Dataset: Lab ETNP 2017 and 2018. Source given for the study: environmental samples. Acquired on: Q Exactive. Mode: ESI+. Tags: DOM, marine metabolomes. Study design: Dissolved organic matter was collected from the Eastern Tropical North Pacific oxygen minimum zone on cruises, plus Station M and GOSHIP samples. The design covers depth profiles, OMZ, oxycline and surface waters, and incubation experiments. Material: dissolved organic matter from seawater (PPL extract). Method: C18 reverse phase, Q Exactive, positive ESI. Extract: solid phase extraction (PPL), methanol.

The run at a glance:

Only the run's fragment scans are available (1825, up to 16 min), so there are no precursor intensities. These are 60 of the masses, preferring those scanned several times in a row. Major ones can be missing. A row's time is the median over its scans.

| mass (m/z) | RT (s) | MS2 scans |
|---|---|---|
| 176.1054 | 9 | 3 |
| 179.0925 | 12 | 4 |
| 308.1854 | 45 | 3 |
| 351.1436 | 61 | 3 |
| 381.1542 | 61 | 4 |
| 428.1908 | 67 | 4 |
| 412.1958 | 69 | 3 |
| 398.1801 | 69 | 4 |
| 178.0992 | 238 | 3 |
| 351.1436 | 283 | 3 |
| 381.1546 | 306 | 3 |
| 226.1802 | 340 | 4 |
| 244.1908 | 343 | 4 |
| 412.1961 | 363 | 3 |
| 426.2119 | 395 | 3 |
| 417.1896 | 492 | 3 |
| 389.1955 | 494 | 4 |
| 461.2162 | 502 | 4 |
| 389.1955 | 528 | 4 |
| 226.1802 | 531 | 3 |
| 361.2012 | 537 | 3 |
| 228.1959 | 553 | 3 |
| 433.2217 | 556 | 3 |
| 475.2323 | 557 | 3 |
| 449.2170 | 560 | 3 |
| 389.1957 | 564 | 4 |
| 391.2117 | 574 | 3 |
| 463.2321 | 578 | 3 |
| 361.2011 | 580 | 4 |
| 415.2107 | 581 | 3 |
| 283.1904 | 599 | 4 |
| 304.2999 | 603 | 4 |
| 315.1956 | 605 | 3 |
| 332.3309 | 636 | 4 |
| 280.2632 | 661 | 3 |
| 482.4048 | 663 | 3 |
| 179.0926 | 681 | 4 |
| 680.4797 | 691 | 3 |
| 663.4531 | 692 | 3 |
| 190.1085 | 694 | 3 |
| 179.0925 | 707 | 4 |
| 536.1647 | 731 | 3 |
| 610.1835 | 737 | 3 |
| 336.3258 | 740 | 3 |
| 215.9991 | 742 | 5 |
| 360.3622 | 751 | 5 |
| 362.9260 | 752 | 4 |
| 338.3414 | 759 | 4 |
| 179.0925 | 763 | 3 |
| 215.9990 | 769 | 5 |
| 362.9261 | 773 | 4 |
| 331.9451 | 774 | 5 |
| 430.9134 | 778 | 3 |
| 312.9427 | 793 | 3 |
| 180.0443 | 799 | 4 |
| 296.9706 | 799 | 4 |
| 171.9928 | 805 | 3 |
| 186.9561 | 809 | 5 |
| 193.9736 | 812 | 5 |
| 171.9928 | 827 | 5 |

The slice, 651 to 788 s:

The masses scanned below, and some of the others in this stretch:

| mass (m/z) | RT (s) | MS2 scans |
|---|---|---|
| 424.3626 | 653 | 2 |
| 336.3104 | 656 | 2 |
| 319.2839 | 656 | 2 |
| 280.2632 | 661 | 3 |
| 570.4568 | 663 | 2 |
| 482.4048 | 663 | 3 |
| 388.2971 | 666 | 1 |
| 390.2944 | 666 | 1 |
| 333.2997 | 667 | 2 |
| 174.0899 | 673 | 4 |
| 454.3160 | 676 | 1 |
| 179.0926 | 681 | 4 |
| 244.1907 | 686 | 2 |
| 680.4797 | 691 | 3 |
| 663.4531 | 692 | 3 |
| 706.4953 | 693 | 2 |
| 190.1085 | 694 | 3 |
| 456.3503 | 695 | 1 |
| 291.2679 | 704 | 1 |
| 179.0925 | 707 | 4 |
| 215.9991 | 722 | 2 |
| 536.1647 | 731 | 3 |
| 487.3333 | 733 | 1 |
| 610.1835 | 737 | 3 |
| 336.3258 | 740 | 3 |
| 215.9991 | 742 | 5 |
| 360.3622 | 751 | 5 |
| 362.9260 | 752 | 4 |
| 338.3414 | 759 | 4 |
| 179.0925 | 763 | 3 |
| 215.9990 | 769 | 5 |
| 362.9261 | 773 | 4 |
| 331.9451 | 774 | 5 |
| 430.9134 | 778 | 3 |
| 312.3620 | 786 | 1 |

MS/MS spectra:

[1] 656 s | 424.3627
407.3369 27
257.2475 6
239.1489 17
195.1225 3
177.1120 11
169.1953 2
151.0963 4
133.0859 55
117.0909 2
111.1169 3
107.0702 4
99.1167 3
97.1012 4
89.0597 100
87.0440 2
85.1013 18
Likely Laureth-5, CCCCCCCCCCCCOCCOCCOCCOCCOCCO or a close isomer (C22H46O6, [M+NH4]+). (p = 0.82).
Peaks: 407.3369 = C22H47O6+ (loss of NH3); 239.1489 = C10H23O6+; 151.0963 = C6H15O4+; 85.1013 = C6H13+

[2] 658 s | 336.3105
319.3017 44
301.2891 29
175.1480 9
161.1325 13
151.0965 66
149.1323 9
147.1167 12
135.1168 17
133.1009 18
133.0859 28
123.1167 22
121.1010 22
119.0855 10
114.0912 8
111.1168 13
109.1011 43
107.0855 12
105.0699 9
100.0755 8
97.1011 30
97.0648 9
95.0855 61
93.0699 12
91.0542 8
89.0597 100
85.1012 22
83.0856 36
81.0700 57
Likely Triethylene Glycol Monododecyl Ether, CCCCCCCCCCCCOCCOCCOCCO or a close isomer (C18H38O4, [M+NH4]+). (p = 0.77).
Peaks: 175.1480 = C13H19+; 161.1325 = C12H17+; 151.0965 = C6H15O4+; 149.1323 = C11H17+; 147.1167 = C11H15+; 135.1168 = C10H15+; 133.1009 = C10H13+; 123.1167 = C9H15+; 121.1010 = C9H13+; 119.0855 = C9H11+; 111.1168 = C8H15+; 109.1011 = C8H13+; 107.0855 = C8H11+; 105.0699 = C8H9+; 97.1011 = C7H13+; 97.0648 = C6H9O+; 95.0855 = C7H11+; 93.0699 = C7H9+; 91.0542 = C7H7+; 85.1012 = C6H13+; 83.0856 = C6H11+; 81.0700 = C6H9+

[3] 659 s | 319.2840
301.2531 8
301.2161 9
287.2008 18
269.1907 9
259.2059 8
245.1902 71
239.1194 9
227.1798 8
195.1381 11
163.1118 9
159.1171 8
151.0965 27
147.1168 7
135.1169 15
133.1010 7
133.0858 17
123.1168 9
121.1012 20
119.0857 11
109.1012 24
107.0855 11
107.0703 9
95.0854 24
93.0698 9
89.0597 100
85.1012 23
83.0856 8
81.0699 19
Elutes with scan 2, and the two masses fit one molecule, C18H38O4, as [M+NH4]+ there and [M+H]+ here. The ion is then C18H39O4+.
Ranked candidates for C18H38O4 [M+H]+: Triethylene Glycol Monododecyl Ether, CCCCCCCCCCCCOCCOCCOCCO, p=16%; 2-[2-[2-(3-methylundecoxy)ethoxy]ethoxy]ethanol, CCCCCCCCC(C)CCOCCOCCOCCO, p=3%; other, p=81%
Peaks: 151.0965 = C6H15O4+; 147.1168 = C11H15+; 135.1169 = C10H15+; 133.1010 = C10H13+; 123.1168 = C9H15+; 121.1012 = C9H13+; 119.0857 = C9H11+; 109.1012 = C8H13+; 107.0855 = C8H11+; 107.0703 = C4H11O3+; 95.0854 = C7H11+; 93.0698 = C7H9+; 85.1012 = C6H13+; 83.0856 = C6H11+; 81.0699 = C6H9+

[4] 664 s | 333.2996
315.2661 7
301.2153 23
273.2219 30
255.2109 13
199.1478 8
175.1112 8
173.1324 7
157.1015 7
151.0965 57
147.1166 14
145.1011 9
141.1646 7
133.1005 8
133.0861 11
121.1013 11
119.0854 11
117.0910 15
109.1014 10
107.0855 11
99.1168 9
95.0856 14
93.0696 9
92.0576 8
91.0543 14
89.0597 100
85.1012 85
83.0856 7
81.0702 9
[M+H]+ of C19H40O4; a weak lead is 2-[2-(2-tridecoxyethoxy)ethoxy]ethanol, CCCCCCCCCCCCCOCCOCCOCCO or something close to it. (p = 0.51).
Ranked candidates for C19H40O4 [M+H]+: 2-[2-(2-tridecoxyethoxy)ethoxy]ethanol, CCCCCCCCCCCCCOCCOCCOCCO, p=27%; other, p=73%
Peaks: 151.0965 = C6H15O4+; 147.1166 = C11H15+; 141.1646 = C10H21+; 133.1005 = C10H13+; 121.1013 = C9H13+; 119.0854 = C9H11+; 117.0910 = C6H13O2+; 109.1014 = C8H13+; 107.0855 = C8H11+; 99.1168 = C7H15+; 95.0856 = C7H11+; 93.0696 = C7H9+; 91.0543 = C7H7+; 85.1012 = C6H13+; 83.0856 = C6H11+; 81.0702 = C6H9+

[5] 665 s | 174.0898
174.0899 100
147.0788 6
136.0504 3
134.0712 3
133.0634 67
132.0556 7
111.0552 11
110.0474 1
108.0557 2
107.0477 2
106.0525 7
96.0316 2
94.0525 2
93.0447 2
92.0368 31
Low-mass fragments fit 132.0556 C7H6N3+. No formula scored well. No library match.

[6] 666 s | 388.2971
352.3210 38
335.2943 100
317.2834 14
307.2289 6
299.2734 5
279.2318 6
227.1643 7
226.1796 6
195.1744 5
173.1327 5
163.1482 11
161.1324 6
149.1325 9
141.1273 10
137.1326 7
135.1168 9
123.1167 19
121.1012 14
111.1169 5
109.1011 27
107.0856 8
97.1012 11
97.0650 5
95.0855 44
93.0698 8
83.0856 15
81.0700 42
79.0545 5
Losses from the precursor: HCl to 352.3210. Low-mass fragments fit 163.1482 C12H19+, 161.1324 C12H17+, 149.1325 C11H17+, 141.1273 C9H17O+, 137.1326 C10H17+, 135.1168 C10H15+, 123.1167 C9H15+, 121.1012 C9H13+, 109.1011 C8H13+, 107.0856 C8H11+, 97.1012 C7H13+, 95.0855 C7H11+, 93.0698 C7H9+, 83.0856 C6H11+, 81.0700 C6H9+. No formula scored well. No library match.

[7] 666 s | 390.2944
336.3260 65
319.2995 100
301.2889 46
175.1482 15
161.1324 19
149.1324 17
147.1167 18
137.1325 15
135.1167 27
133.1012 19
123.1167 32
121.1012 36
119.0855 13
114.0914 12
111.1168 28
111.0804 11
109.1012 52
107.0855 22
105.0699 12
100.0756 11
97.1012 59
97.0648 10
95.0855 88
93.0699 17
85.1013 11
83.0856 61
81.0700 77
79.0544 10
Low-mass fragments fit 161.1324 C12H17+, 149.1324 C11H17+, 147.1167 C11H15+, 137.1325 C10H17+, 135.1167 C10H15+, 133.1012 C10H13+, 123.1167 C9H15+, 121.1012 C9H13+, 119.0855 C9H11+, 114.0914 C6H12NO+, 111.1168 C8H15+, 111.0804 C7H11O+, 109.1012 C8H13+, 107.0855 C8H11+, 105.0699 C8H9+, 100.0756 C5H10NO+, 97.1012 C7H13+, 97.0648 C6H9O+, 95.0855 C7H11+, 93.0699 C7H9+, 85.1013 C6H13+, 83.0856 C6H11+, 81.0700 C6H9+, 79.0544 C6H7+. No formula scored well. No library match.

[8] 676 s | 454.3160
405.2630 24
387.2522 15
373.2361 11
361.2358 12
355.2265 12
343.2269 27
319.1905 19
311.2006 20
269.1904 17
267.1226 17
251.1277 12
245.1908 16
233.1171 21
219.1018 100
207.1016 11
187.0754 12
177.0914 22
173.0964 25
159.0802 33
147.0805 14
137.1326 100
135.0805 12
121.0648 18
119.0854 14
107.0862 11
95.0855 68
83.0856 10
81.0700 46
C25H44NO6+; most likely C25H40O6 as [M+NH4]+. No structure assigned. (p = 0.97).
Peaks: 405.2630 = C24H37O5+; 387.2522 = C24H35O4+; 373.2361 = C23H33O4+; 361.2358 = C22H33O4+; 355.2265 = C23H31O3+; 343.2269 = C22H31O3+; 267.1226 = C14H19O5+; 251.1277 = C14H19O4+; 245.1908 = C17H25O+; 233.1171 = C14H17O3+; 219.1018 = C13H15O3+; 207.1016 = C12H15O3+; 187.0754 = C12H11O2+; 177.0914 = C11H13O2+; 173.0964 = C12H13O+; 159.0802 = C11H11O+; 147.0805 = C10H11O+; 137.1326 = C10H17+; 135.0805 = C9H11O+; 121.0648 = C8H9O+; 119.0854 = C9H11+; 107.0862 = C8H11+; 95.0855 = C7H11+; 83.0856 = C6H11+; 81.0700 = C6H9+

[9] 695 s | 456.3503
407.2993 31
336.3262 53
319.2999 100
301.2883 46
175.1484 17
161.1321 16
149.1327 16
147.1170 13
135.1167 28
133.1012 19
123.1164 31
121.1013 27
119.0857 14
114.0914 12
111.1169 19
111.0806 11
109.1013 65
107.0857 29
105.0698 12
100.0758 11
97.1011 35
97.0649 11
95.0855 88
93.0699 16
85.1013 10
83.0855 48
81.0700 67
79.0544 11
Tentative composition C26H50NO3S+. (p = 0.52).
Peaks: 407.2993 = C25H43O2S+; 336.3262 = C22H42NO+; 319.2999 = C22H39O+; 301.2883 = C22H37+; 175.1484 = C13H19+; 161.1321 = C12H17+; 149.1327 = C11H17+; 147.1170 = C11H15+; 135.1167 = C10H15+; 133.1012 = C10H13+; 123.1164 = C9H15+; 121.1013 = C9H13+; 119.0857 = C9H11+; 114.0914 = C6H12NO+; 111.1169 = C8H15+; 111.0806 = C7H11O+; 109.1013 = C8H13+; 107.0857 = C8H11+; 105.0698 = C8H9+; 100.0758 = C5H10NO+; 97.1011 = C7H13+; 97.0649 = C6H9O+; 95.0855 = C7H11+; 93.0699 = C7H9+; 85.1013 = C6H13+; 83.0855 = C6H11+; 81.0700 = C6H9+; 79.0544 = C6H7+

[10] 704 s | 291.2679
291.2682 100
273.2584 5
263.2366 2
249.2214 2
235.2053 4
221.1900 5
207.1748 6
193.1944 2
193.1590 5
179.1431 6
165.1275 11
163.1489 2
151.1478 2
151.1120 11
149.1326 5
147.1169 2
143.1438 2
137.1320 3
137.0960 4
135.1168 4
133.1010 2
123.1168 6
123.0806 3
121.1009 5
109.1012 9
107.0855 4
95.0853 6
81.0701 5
The ion is C20H35O+. (p = 1.00).
Peaks: 291.2682 = C20H35O+ precursor; 273.2584 = C20H33+ (loss of H2O); 263.2366 = C18H31O+ (loss of C2H4); 249.2214 = C17H29O+ (loss of C3H6); 235.2053 = C16H27O+ (loss of C4H8); 221.1900 = C15H25O+ (loss of C5H10); 207.1748 = C14H23O+ (loss of C6H12); 193.1944 = C14H25+ (loss of C6H10O); 193.1590 = C13H21O+ (loss of C7H14); 179.1431 = C12H19O+; 165.1275 = C11H17O+; 163.1489 = C12H19+; 151.1478 = C11H19+; 151.1120 = C10H15O+; 149.1326 = C11H17+; 147.1169 = C11H15+; 143.1438 = C9H19O+; 137.1320 = C10H17+; 137.0960 = C9H13O+; 135.1168 = C10H15+; 133.1010 = C10H13+; 123.1168 = C9H15+; 123.0806 = C8H11O+; 121.1009 = C9H13+; 109.1012 = C8H13+; 107.0855 = C8H11+; 95.0853 = C7H11+; 81.0701 = C6H9+

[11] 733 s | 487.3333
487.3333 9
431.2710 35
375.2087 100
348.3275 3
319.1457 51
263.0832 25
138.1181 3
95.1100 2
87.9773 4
C30H48O3P+; most likely C30H47O3P as [M+H]+. No structure assigned. (p = 0.98). Likely class: Benzene and substituted derivatives.
Ranked candidates for C30H47O3P [M+H]+: CCP(=O)(Oc1ccc(C(C)(C)C)cc1C(C)(C)C)Oc1ccc(C(C)(C)C)cc1C(C)(C)C (in silico), p=8%; bis(2,4-ditert-butyl-6-methylphenyl) hydrogen phosphite, Cc1cc(C(C)(C)C)cc(C(C)(C)C)c1OP(O)Oc1c(C)cc(C(C)(C)C)cc1C(C)(C)C, p=6%; bis(2,4-ditert-butylphenyl) ethyl phosphite, CCOP(Oc1ccc(C(C)(C)C)cc1C(C)(C)C)Oc1ccc(C(C)(C)C)cc1C(C)(C)C, p=4%; bis(2,6-ditert-butyl-4-methylphenyl) hydrogen phosphite, Cc1cc(C(C)(C)C)c(OP(O)Oc2c(C(C)(C)C)cc(C)cc2C(C)(C)C)c(C(C)(C)C)c1, p=4%; other, p=78%
Peaks: 487.3333 = C30H48O3P+ precursor; 431.2710 = C26H40O3P+ (loss of C4H8); 375.2087 = C22H32O3P+; 319.1457 = C18H24O3P+; 263.0832 = C14H16O3P+

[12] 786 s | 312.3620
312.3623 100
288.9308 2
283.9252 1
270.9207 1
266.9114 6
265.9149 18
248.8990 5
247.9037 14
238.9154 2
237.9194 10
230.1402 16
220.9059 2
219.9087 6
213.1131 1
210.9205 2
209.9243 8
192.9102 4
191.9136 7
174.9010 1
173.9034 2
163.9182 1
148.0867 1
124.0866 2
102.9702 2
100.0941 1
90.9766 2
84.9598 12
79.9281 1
No formula scored well. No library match.

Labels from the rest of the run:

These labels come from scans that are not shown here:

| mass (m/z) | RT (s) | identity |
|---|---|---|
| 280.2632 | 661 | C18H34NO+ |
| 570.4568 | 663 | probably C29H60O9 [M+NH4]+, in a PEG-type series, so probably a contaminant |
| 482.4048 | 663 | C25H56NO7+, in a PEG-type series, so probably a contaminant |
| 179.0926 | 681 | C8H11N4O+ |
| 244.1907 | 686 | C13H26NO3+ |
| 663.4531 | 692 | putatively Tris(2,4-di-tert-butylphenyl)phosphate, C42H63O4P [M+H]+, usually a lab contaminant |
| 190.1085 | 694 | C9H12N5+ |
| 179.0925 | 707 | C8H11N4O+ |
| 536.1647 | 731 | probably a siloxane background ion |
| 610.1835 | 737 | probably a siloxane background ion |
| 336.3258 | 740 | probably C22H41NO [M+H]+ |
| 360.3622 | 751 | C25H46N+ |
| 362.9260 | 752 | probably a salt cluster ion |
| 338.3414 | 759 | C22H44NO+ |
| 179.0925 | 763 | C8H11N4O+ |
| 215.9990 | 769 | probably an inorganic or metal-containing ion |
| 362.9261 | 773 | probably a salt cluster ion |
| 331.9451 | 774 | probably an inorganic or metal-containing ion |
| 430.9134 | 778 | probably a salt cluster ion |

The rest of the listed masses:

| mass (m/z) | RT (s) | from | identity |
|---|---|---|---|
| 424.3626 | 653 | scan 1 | likely Laureth-5 or an isomer, C22H46O6 [M+NH4]+, usually a lab contaminant |
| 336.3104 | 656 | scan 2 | likely Triethylene Glycol Monododecyl Ether or an isomer, C18H38O4 [M+NH4]+, usually a lab contaminant |
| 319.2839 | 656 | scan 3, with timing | probably [M+H]+ of the molecule that gives 336.3104 (likely Triethylene Glycol Monododecyl Ether or an isomer), usually a lab contaminant |
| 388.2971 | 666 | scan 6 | unknown |
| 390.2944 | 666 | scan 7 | unknown |
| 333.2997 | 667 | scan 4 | tentatively 2-[2-(2-tridecoxyethoxy)ethoxy]ethanol or an isomer, C19H40O4 [M+H]+, usually a lab contaminant |
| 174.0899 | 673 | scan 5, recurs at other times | unknown (perhaps background, or a peak's tail) |
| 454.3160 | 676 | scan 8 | probably C25H40O6 [M+NH4]+ |
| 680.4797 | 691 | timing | probably [M+NH4]+ of the molecule that gives 663.4531 (putatively Tris(2,4-di-tert-butylphenyl)phosphate), usually a lab contaminant |
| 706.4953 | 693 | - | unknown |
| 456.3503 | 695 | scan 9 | tentatively C26H50NO3S+ |
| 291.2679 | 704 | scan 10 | C20H35O+ |
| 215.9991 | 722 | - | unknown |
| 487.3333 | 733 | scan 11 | probably C30H47O3P [M+H]+ |
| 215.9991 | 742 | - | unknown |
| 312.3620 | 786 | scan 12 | unknown |

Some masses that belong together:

- At 656 s, 2 masses probably come from one molecule, likely Triethylene Glycol Monododecyl Ether or an isomer (C18H38O4), usually a lab contaminant: 336.3104 [M+NH4]+ and 319.2839 [M+H]+.
- At 692 s, 2 masses probably come from one molecule, putatively Tris(2,4-di-tert-butylphenyl)phosphate (C42H63O4P), usually a lab contaminant: 663.4531 [M+H]+ and 680.4797 [M+NH4]+.